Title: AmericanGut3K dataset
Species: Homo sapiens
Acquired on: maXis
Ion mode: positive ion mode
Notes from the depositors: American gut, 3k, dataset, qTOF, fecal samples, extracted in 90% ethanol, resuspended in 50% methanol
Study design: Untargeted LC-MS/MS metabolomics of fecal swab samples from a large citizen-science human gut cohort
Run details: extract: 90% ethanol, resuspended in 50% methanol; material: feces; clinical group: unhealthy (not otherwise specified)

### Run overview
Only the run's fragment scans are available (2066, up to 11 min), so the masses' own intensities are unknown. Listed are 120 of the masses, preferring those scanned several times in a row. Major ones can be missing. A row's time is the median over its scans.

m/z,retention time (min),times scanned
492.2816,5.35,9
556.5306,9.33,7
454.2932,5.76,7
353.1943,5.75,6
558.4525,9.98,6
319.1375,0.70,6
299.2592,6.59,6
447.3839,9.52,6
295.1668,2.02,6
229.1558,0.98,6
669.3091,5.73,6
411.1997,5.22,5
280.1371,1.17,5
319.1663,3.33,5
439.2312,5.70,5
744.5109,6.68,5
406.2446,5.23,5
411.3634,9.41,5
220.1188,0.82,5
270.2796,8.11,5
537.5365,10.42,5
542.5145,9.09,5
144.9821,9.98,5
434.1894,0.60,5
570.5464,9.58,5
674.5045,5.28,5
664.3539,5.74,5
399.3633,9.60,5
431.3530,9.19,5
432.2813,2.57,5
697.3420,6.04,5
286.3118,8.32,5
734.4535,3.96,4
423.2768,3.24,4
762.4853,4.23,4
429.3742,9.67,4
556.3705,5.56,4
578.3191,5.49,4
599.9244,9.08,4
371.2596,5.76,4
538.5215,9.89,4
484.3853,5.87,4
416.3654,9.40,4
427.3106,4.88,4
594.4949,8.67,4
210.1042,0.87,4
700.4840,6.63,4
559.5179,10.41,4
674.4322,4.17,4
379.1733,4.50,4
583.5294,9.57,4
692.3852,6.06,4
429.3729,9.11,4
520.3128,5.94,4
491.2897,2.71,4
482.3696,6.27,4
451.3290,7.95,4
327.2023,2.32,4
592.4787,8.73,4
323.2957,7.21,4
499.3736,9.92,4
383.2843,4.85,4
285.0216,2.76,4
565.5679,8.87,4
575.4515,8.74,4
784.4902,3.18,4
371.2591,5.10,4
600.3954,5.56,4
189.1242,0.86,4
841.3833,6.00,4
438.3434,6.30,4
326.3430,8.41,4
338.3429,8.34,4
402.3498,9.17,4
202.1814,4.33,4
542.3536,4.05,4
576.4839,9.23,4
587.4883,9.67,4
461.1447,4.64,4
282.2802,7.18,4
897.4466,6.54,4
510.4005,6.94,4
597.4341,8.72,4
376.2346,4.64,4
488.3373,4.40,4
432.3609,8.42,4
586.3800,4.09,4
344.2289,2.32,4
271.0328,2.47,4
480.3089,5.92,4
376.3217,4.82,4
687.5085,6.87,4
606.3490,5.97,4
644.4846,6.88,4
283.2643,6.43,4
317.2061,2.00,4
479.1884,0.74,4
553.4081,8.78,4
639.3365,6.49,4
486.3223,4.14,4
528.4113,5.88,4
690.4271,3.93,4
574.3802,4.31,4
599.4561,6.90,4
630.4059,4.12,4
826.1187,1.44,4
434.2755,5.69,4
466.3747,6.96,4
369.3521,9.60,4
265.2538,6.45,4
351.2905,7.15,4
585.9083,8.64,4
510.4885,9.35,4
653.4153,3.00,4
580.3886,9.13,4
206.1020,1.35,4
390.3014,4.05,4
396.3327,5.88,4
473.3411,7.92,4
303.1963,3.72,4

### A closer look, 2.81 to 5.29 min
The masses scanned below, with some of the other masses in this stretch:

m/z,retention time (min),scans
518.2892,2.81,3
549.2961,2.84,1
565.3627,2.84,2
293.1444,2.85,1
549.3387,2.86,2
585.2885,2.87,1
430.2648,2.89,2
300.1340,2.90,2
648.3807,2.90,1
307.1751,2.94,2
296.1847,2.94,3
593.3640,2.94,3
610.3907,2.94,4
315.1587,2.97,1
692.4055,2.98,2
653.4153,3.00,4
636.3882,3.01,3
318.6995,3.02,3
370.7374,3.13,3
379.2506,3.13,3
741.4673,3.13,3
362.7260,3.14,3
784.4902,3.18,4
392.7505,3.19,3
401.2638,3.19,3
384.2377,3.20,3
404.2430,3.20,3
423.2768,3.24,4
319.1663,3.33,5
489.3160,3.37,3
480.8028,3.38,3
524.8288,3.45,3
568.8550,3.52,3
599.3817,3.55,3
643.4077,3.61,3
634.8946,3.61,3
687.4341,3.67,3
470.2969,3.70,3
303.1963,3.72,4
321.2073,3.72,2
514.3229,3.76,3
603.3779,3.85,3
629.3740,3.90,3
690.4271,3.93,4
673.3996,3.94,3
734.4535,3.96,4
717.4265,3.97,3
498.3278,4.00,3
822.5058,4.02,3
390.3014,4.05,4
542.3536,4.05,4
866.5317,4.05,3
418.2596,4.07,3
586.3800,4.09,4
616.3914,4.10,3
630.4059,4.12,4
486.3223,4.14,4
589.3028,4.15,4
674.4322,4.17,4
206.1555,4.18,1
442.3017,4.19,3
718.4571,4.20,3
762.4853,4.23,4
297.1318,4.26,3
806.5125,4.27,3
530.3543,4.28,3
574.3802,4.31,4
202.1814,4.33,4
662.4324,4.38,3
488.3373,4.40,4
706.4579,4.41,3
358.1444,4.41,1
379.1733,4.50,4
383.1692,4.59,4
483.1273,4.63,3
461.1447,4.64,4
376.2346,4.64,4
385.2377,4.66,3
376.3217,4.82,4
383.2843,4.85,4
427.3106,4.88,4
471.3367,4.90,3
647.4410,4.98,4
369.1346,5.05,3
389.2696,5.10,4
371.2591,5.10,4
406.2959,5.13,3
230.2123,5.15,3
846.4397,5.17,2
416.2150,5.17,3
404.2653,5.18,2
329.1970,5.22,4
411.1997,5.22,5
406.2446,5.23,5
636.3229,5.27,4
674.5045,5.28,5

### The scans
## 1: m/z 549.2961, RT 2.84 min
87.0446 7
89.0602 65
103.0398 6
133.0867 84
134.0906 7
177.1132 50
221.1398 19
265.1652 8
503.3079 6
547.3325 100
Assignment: By mass alone: 89.0602 C4H9O2+, 87.0446 C4H7O2+. Often a marker: 89.0602 (polyethylene glycol unit); isomers are possible. Formula: undetermined. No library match.

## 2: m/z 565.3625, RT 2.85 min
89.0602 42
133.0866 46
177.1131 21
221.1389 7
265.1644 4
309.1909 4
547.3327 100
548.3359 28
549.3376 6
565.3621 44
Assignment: By mass alone: 89.0602 C4H9O2+. Often a marker: 89.0602 (polyethylene glycol unit); isomers are possible. Formula: undetermined. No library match.

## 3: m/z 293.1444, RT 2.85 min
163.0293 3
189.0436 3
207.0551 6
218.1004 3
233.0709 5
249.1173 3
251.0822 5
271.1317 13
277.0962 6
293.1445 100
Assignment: Reads as calcium adduct ion (CaC15H25O3+).

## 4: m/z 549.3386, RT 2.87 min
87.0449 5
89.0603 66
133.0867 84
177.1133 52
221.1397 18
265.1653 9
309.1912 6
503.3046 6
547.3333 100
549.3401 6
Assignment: Ion formula probably C24H51O13+. The selected precursor is its M+2 isotope peak.

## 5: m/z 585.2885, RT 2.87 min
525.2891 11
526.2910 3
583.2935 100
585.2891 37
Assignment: Ion formula probably C24H50KO13+. A better scan would help confirm this. Much of the strong signal is not assigned to this ion.

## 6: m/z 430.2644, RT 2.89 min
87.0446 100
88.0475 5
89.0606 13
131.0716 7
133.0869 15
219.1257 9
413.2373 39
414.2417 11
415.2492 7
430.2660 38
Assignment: Ion formula probably C18H40NO10+. Another ion of the same compound would help confirm this.
Annotated peaks: 430.2660 = precursor | 413.2373 = C18H37O10+ | 87.0446 = C4H7O2+

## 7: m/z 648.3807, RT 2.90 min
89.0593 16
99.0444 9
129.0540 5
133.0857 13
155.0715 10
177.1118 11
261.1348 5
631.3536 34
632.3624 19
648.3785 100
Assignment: Likely formula C28H54O15 ([M+NH4]+, ion C28H58NO15+).
Possible structures for C28H54O15 [M+NH4]+ (probability): OCCOCCOCCOCCOCCOCCOC1COC2C(OCCOCCOCCOCCOCCO)COC12 (in silico), p=0.08 | O=C(O)CCCCC(=O)OCCOCCOCCOCCOCCOCCOCCOCCOCCOCCOCCO, p=0.05 | not listed, p=0.87
Annotated peaks: 648.3785 = precursor | 631.3536 = C28H55O15+ | 261.1348 = C15H19NO3+• | 177.1118 = C8H17O4+ | 129.0540 = C6H9O3+ | 99.0444 = C5H7O2+ | 89.0593 = C4H9O2+

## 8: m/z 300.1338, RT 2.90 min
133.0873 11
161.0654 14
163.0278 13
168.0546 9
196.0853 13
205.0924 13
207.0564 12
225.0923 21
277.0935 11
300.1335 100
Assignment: Ion formula probably C16H18N3O3+. A better scan would help confirm this.

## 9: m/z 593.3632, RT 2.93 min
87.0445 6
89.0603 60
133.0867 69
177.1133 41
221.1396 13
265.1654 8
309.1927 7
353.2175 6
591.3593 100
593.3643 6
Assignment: By mass alone: 89.0603 C4H9O2+, 87.0445 C4H7O2+. Often a marker: 89.0603 (polyethylene glycol unit); isomers are possible. Formula: undetermined. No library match.

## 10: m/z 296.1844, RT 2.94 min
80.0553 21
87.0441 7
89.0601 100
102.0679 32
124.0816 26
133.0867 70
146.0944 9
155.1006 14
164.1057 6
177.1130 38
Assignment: Ion formula probably C16H26NO4+. A better scan would help confirm this.
Annotated peaks: 164.1057 = C10H14NO+ | 87.0441 = C4H7O2+

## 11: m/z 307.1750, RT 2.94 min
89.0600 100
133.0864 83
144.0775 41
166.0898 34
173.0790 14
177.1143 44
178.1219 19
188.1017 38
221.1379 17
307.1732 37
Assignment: By mass alone: 89.0600 C4H9O2+. Often a marker: 89.0600 (polyethylene glycol unit); isomers are possible. Formula: undetermined. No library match.

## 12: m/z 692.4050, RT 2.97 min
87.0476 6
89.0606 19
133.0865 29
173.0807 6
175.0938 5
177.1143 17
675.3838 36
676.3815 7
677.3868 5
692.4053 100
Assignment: The ion is C30H62NO16+.

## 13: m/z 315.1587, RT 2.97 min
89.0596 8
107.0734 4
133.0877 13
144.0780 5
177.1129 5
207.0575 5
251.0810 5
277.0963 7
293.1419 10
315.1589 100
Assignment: Ion formula probably C19H23O4+. A better scan would help confirm this.

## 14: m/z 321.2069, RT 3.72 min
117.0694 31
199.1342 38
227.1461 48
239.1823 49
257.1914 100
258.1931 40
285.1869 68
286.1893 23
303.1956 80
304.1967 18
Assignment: Ion formula probably C19H29O4+. Another ion of the same compound would help confirm this.

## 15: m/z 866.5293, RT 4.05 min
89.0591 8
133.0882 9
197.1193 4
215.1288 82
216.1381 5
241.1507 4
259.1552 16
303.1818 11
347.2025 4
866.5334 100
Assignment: The ion is C39H80NO19+.
Annotated peaks: 866.5334 = precursor | 303.1818 = C18H25NO3+• | 259.1552 = C16H21NO2+• | 216.1381 = C14H18NO+ | 215.1288 = C14H17NO+• | 89.0591 = C4H9O2+

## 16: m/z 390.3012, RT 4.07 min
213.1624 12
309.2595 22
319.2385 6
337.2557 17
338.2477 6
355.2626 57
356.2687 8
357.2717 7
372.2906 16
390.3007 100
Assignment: The ion is C24H40NO3+. Class: Steroids and steroid derivatives.
Possible structures (probability): CC1(C2CCC3C4CC=C5CC(O)CCC5(C)C4CCC32C)CCC(=O)O1 as [M+NH4]+, p=0.06 | CC(CCC(=O)O)C1CCC2C3CCC4CCCC(N)C4(C)C3CC(=O)C12C as [M+H]+, p=0.06 | CC(CCC(=O)O)C1C(N)CC2C3CCC4CCCCC4(C)C3CC(=O)C21C as [M+H]+, p=0.04 | not listed, p=0.84
Annotated peaks: 390.3007 = precursor | 372.2906 = C24H38NO2+ | 355.2626 = C24H35O2+ | 338.2477 = C23H32NO+ | 213.1624 = C16H21+

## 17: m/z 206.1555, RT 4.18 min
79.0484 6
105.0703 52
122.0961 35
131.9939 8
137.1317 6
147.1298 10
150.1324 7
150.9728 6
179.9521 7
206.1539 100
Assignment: By mass alone: 122.0961 C8H12N+, 105.0703 C8H9+. Formula: undetermined. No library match.

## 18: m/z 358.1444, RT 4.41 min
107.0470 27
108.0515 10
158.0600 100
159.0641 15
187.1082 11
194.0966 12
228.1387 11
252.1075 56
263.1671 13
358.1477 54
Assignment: Formula: undetermined. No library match.

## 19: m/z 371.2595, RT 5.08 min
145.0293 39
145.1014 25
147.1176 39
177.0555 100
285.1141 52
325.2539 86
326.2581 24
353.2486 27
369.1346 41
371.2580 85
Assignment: The ion is C24H35O3+. A better scan would help confirm this.

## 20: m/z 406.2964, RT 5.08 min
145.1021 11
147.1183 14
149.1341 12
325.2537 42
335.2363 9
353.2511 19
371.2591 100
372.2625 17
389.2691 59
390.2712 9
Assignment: Likely formula C24H36O4 ([M+NH4]+, ion C24H40NO4+). A better scan would help confirm this.
Possible structures for C24H36O4 [M+NH4]+ (probability): 3,12-Diketocholanic acid, CC(CCC(=O)O)C1CCC2C3CCC4CC(=O)CCC4(C)C3CC(=O)C12C, p=0.30 | 3,7-Diketocholanic acid, CC(CCC(=O)O)C1CCC2C3C(=O)CC4CC(=O)CCC4(C)C3CCC12C, p=0.11 | 3,6-Diketocholanic acid, CC(CCC(=O)O)C1CCC2C3CC(=O)C4CC(=O)CCC4(C)C3CCC12C, p=0.03 | CC(CCC(=O)O)C1CCC2C3CCC4CCCC(=O)C4(C)C3CC(=O)C12C, p=0.03 | not listed, p=0.53
Annotated peaks: 389.2691 = C24H37O4+ | 371.2591 = C24H35O3+ | 335.2363 = C24H31O+ | 325.2537 = C23H33O+

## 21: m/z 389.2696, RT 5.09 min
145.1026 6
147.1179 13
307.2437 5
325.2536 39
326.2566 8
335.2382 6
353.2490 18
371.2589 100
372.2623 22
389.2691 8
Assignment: Appears at about the same time as scan 20, and together they fit one molecule, C24H36O4, as [M+NH4]+ there and [M+H]+ here. [M+H]+ of C24H36O4; a weak lead is 3,12-Diketocholanic acid, CC(CCC(=O)O)C1CCC2C3CCC4CC(=O)CCC4(C)C3CC(=O)C12C or something close to it. Class: Steroids and steroid derivatives.
Possible structures for C24H36O4 [M+H]+ (probability): 3,12-Diketocholanic acid, CC(CCC(=O)O)C1CCC2C3CCC4CC(=O)CCC4(C)C3CC(=O)C12C, p=0.32 | 7,12-Dioxo-5beta-cholan-24-oic acid, CC(CCC(=O)O)C1CCC2C3C(=O)CC4CCCCC4(C)C3CC(=O)C12C, p=0.05 | not listed, p=0.63
Annotated peaks: 389.2691 = precursor | 371.2589 = C24H35O3+ | 353.2490 = C24H33O2+ | 335.2382 = C24H31O+ | 325.2536 = C23H33O+

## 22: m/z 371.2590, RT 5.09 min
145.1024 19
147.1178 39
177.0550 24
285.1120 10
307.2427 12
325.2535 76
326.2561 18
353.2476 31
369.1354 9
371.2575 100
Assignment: Comes out with scan 21, and together they fit one molecule, C24H36O4, as [M+H]+ there and [M+H-H2O]+ here. The ion is then C24H35O3+.
Annotated peaks: 371.2575 = precursor | 353.2476 = C24H33O2+ | 325.2535 = C23H33O+ | 307.2427 = C23H31+ | 177.0550 = C10H9O3+

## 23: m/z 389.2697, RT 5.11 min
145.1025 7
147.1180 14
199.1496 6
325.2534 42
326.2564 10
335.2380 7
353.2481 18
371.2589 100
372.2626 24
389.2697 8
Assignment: Comes out with scan 20, and the two masses fit one molecule, C24H36O4, as [M+NH4]+ there and [M+H]+ here. So this ion is probably C24H37O4+.
Possible structures for C24H36O4 [M+H]+ (probability): 3,12-Diketocholanic acid, CC(CCC(=O)O)C1CCC2C3CCC4CC(=O)CCC4(C)C3CC(=O)C12C, p=0.29 | not listed, p=0.71
Annotated peaks: 389.2697 = precursor | 371.2589 = C24H35O3+ | 353.2481 = C24H33O2+ | 335.2380 = C24H31O+ | 325.2534 = C23H33O+

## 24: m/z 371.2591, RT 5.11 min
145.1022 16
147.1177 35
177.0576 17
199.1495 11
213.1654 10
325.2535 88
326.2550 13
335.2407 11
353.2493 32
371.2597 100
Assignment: Elutes with scan 21, and the two masses fit one molecule, C24H36O4, as [M+H]+ there and [M+H-H2O]+ here. That would make the ion C24H35O3+.

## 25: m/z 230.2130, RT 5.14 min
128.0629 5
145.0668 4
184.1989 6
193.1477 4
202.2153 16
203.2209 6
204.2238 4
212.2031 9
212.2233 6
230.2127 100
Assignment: The ion is C13H28NO2+. A better scan would help confirm this.

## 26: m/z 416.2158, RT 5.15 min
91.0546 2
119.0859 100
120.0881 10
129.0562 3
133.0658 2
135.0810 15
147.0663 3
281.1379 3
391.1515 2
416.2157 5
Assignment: By mass alone: 135.0810 C9H11O+, 119.0859 C9H11+. Formula: undetermined. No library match.

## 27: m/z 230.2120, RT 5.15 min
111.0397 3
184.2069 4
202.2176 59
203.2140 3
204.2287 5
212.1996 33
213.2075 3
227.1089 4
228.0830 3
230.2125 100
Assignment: The ion is C13H28NO2+. A better scan would help confirm this.

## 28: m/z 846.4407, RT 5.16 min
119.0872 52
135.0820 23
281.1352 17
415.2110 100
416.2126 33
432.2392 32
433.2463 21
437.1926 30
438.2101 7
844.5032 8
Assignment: Ion formula probably C48H64NO12+. Another ion of the same compound would help confirm this.
Annotated peaks: 438.2101 = C22H32NO8+ | 437.1926 = C26H29O6+ | 433.2463 = C24H35NO6+• | 432.2392 = C24H34NO6+ | 415.2110 = C24H31O6+

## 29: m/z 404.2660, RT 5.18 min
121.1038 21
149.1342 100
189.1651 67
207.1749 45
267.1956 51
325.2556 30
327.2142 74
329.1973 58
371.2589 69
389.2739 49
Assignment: Ion formula probably C20H38NO7+. A better scan would help confirm this.

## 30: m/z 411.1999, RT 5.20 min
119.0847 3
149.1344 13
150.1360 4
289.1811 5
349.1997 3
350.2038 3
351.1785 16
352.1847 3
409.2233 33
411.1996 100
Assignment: Likely formula C19H32O8 ([M+Na]+, ion C19H32NaO8+).

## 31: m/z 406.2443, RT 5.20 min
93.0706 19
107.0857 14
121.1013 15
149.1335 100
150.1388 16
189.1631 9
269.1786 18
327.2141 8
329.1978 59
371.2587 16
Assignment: Appears at about the same time as scan 30, and the two masses fit one molecule, C19H32O8, as [M+Na]+ there and [M+NH4]+ here. The ion is then C19H36NO8+.

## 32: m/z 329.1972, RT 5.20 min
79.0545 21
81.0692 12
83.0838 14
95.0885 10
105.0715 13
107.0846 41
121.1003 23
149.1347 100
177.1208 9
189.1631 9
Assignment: The ion is C17H29O6+. A better scan would help confirm this. Much of the strong signal is not assigned to this ion.

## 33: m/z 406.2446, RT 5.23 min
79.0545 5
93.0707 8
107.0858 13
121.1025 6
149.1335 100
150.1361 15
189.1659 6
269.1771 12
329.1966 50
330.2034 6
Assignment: Appears at about the same time as scan 30, and together they fit one molecule, C19H32O8, as [M+Na]+ there and [M+NH4]+ here. The ion is then C19H36NO8+.

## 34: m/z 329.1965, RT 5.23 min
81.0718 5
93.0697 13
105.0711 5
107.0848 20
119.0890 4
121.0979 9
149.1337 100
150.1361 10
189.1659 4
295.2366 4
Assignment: The ion is C17H29O6+. A better scan would help confirm this.

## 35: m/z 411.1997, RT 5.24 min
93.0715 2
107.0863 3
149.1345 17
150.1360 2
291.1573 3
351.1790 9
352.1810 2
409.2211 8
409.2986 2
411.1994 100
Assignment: Ion formula probably C19H32NaO8+. A better scan would help confirm this.

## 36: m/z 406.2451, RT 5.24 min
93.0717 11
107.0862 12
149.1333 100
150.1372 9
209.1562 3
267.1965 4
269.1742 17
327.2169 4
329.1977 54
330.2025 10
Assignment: Appears at about the same time as scan 30, and together they fit one molecule, C19H32O8, as [M+Na]+ there and [M+NH4]+ here. So this ion is probably C19H36NO8+.

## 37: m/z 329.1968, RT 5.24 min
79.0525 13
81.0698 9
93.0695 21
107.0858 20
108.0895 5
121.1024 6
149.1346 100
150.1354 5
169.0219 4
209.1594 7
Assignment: The ion is C17H29O6+. A better scan would help confirm this. Much of the strong signal is not assigned to this ion.

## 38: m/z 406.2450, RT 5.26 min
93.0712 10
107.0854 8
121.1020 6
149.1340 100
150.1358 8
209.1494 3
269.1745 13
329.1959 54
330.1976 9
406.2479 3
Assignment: Elutes with scan 30, and the two masses fit one molecule, C19H32O8, as [M+Na]+ there and [M+NH4]+ here. That would make the ion C19H36NO8+.

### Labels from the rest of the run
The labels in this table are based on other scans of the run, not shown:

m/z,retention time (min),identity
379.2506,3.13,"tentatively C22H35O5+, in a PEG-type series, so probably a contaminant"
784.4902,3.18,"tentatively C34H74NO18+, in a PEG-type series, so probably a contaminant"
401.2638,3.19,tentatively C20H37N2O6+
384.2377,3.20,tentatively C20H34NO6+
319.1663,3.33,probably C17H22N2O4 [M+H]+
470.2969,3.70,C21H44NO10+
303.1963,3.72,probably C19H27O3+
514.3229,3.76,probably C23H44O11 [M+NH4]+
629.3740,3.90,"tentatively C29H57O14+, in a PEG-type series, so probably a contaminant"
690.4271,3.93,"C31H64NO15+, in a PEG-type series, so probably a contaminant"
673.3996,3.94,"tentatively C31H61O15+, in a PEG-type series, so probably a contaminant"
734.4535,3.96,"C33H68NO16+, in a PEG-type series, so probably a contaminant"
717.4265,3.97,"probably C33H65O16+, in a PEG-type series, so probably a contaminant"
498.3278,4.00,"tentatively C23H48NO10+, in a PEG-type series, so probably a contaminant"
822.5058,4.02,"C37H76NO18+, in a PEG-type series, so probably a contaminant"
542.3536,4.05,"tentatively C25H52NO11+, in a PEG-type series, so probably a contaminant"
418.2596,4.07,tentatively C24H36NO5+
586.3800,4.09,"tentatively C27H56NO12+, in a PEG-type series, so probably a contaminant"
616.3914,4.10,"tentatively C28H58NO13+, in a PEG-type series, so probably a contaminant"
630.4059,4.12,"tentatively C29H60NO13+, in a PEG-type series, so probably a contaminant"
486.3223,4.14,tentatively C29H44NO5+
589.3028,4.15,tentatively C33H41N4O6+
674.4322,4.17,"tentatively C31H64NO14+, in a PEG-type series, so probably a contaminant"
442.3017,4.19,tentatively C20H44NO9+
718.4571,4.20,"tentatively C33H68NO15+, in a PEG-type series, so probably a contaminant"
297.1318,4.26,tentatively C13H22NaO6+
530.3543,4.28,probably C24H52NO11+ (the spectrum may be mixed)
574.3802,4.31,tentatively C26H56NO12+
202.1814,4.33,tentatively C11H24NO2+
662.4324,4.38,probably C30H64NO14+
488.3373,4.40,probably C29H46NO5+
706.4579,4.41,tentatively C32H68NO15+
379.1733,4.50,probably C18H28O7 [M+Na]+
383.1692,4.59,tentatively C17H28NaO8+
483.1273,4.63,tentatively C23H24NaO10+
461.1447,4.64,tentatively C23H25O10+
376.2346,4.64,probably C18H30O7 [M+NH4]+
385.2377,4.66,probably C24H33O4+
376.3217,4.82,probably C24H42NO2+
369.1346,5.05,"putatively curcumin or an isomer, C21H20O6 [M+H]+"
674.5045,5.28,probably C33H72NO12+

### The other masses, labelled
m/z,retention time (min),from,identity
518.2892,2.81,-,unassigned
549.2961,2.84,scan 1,unassigned
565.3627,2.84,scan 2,unassigned
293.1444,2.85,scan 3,probably a calcium adduct ion
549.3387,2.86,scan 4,perhaps an isotope peak of C24H51O13+
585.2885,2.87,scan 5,tentatively C24H50KO13+ (the spectrum may be mixed)
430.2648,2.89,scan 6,tentatively C18H40NO10+
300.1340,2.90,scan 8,tentatively C16H18N3O3+
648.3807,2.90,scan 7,probably C28H54O15 [M+NH4]+
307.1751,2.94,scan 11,unassigned
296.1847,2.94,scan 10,tentatively C16H26NO4+
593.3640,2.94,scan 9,unassigned
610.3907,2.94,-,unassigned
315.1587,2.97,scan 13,tentatively C19H23O4+
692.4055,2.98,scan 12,probably C30H62NO16+
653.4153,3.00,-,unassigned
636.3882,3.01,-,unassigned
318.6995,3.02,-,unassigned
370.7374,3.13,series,"probably an ethoxylated polymer, one of a series 44.026 Da apart in neutral mass"
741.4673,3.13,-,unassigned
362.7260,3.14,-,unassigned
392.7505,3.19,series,"probably an ethoxylated polymer, one of a series 44.026 Da apart in neutral mass"
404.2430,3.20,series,"probably an ethoxylated polymer, one of a series 44.026 Da apart in neutral mass"
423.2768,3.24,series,"probably an ethoxylated polymer, one of a series 44.026 Da apart in neutral mass"
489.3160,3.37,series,"probably an ethoxylated polymer, one of a series 44.026 Da apart in neutral mass"
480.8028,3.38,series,"probably an ethoxylated polymer, one of a series 44.026 Da apart in neutral mass"
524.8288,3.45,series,"probably an ethoxylated polymer, one of a series 44.026 Da apart in neutral mass"
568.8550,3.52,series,"probably an ethoxylated polymer, one of a series 44.026 Da apart in neutral mass"
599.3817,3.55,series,"probably an ethoxylated polymer, one of a series 44.026 Da apart in neutral mass"
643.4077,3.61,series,"probably an ethoxylated polymer, one of a series 44.026 Da apart in neutral mass"
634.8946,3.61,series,"probably an ethoxylated polymer, one of a series 44.026 Da apart in neutral mass"
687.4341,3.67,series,"probably an ethoxylated polymer, one of a series 44.026 Da apart in neutral mass"
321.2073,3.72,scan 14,tentatively C19H29O4+
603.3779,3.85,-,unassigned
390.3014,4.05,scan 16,C24H40NO3+
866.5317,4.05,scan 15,"C39H80NO19+, in a PEG-type series, so probably a contaminant"
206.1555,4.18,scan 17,unassigned
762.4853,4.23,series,"probably an ethoxylated polymer, one of a series 44.026 Da apart in neutral mass"
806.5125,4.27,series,"probably an ethoxylated polymer, one of a series 44.026 Da apart in neutral mass"
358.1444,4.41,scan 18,unassigned
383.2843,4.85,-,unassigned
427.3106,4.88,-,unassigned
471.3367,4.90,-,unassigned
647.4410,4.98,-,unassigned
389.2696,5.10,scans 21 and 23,"tentatively 3,12-Diketocholanic acid or an isomer, C24H36O4 [M+H]+"
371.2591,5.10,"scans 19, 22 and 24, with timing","probably [M+H-H2O]+ of the molecule that gives 389.2696 (tentatively 3,12-Diketocholanic acid or an isomer)"
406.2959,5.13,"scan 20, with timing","probably [M+NH4]+ of the molecule that gives 389.2696 (tentatively 3,12-Diketocholanic acid or an isomer)"
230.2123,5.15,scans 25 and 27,probably C13H28NO2+
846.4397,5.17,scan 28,tentatively C48H64NO12+
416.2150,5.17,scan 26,unassigned
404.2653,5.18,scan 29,tentatively C20H38NO7+
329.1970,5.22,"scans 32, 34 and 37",probably C17H29O6+ (the spectrum may be mixed)
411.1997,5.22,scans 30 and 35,probably C19H32O8 [M+Na]+
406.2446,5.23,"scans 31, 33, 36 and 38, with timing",probably [M+NH4]+ of the molecule that gives 411.1997 (C19H32O8)
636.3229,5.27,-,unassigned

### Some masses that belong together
- At 5.10 min, 3 masses probably come from one molecule, tentatively 3,12-Diketocholanic acid or an isomer (C24H36O4): 389.2696 [M+H]+, 406.2959 [M+NH4]+ and 371.2591 [M+H-H2O]+.
- At 5.22 min, 2 masses probably come from one molecule, C19H32O8: 411.1997 [M+Na]+ and 406.2446 [M+NH4]+.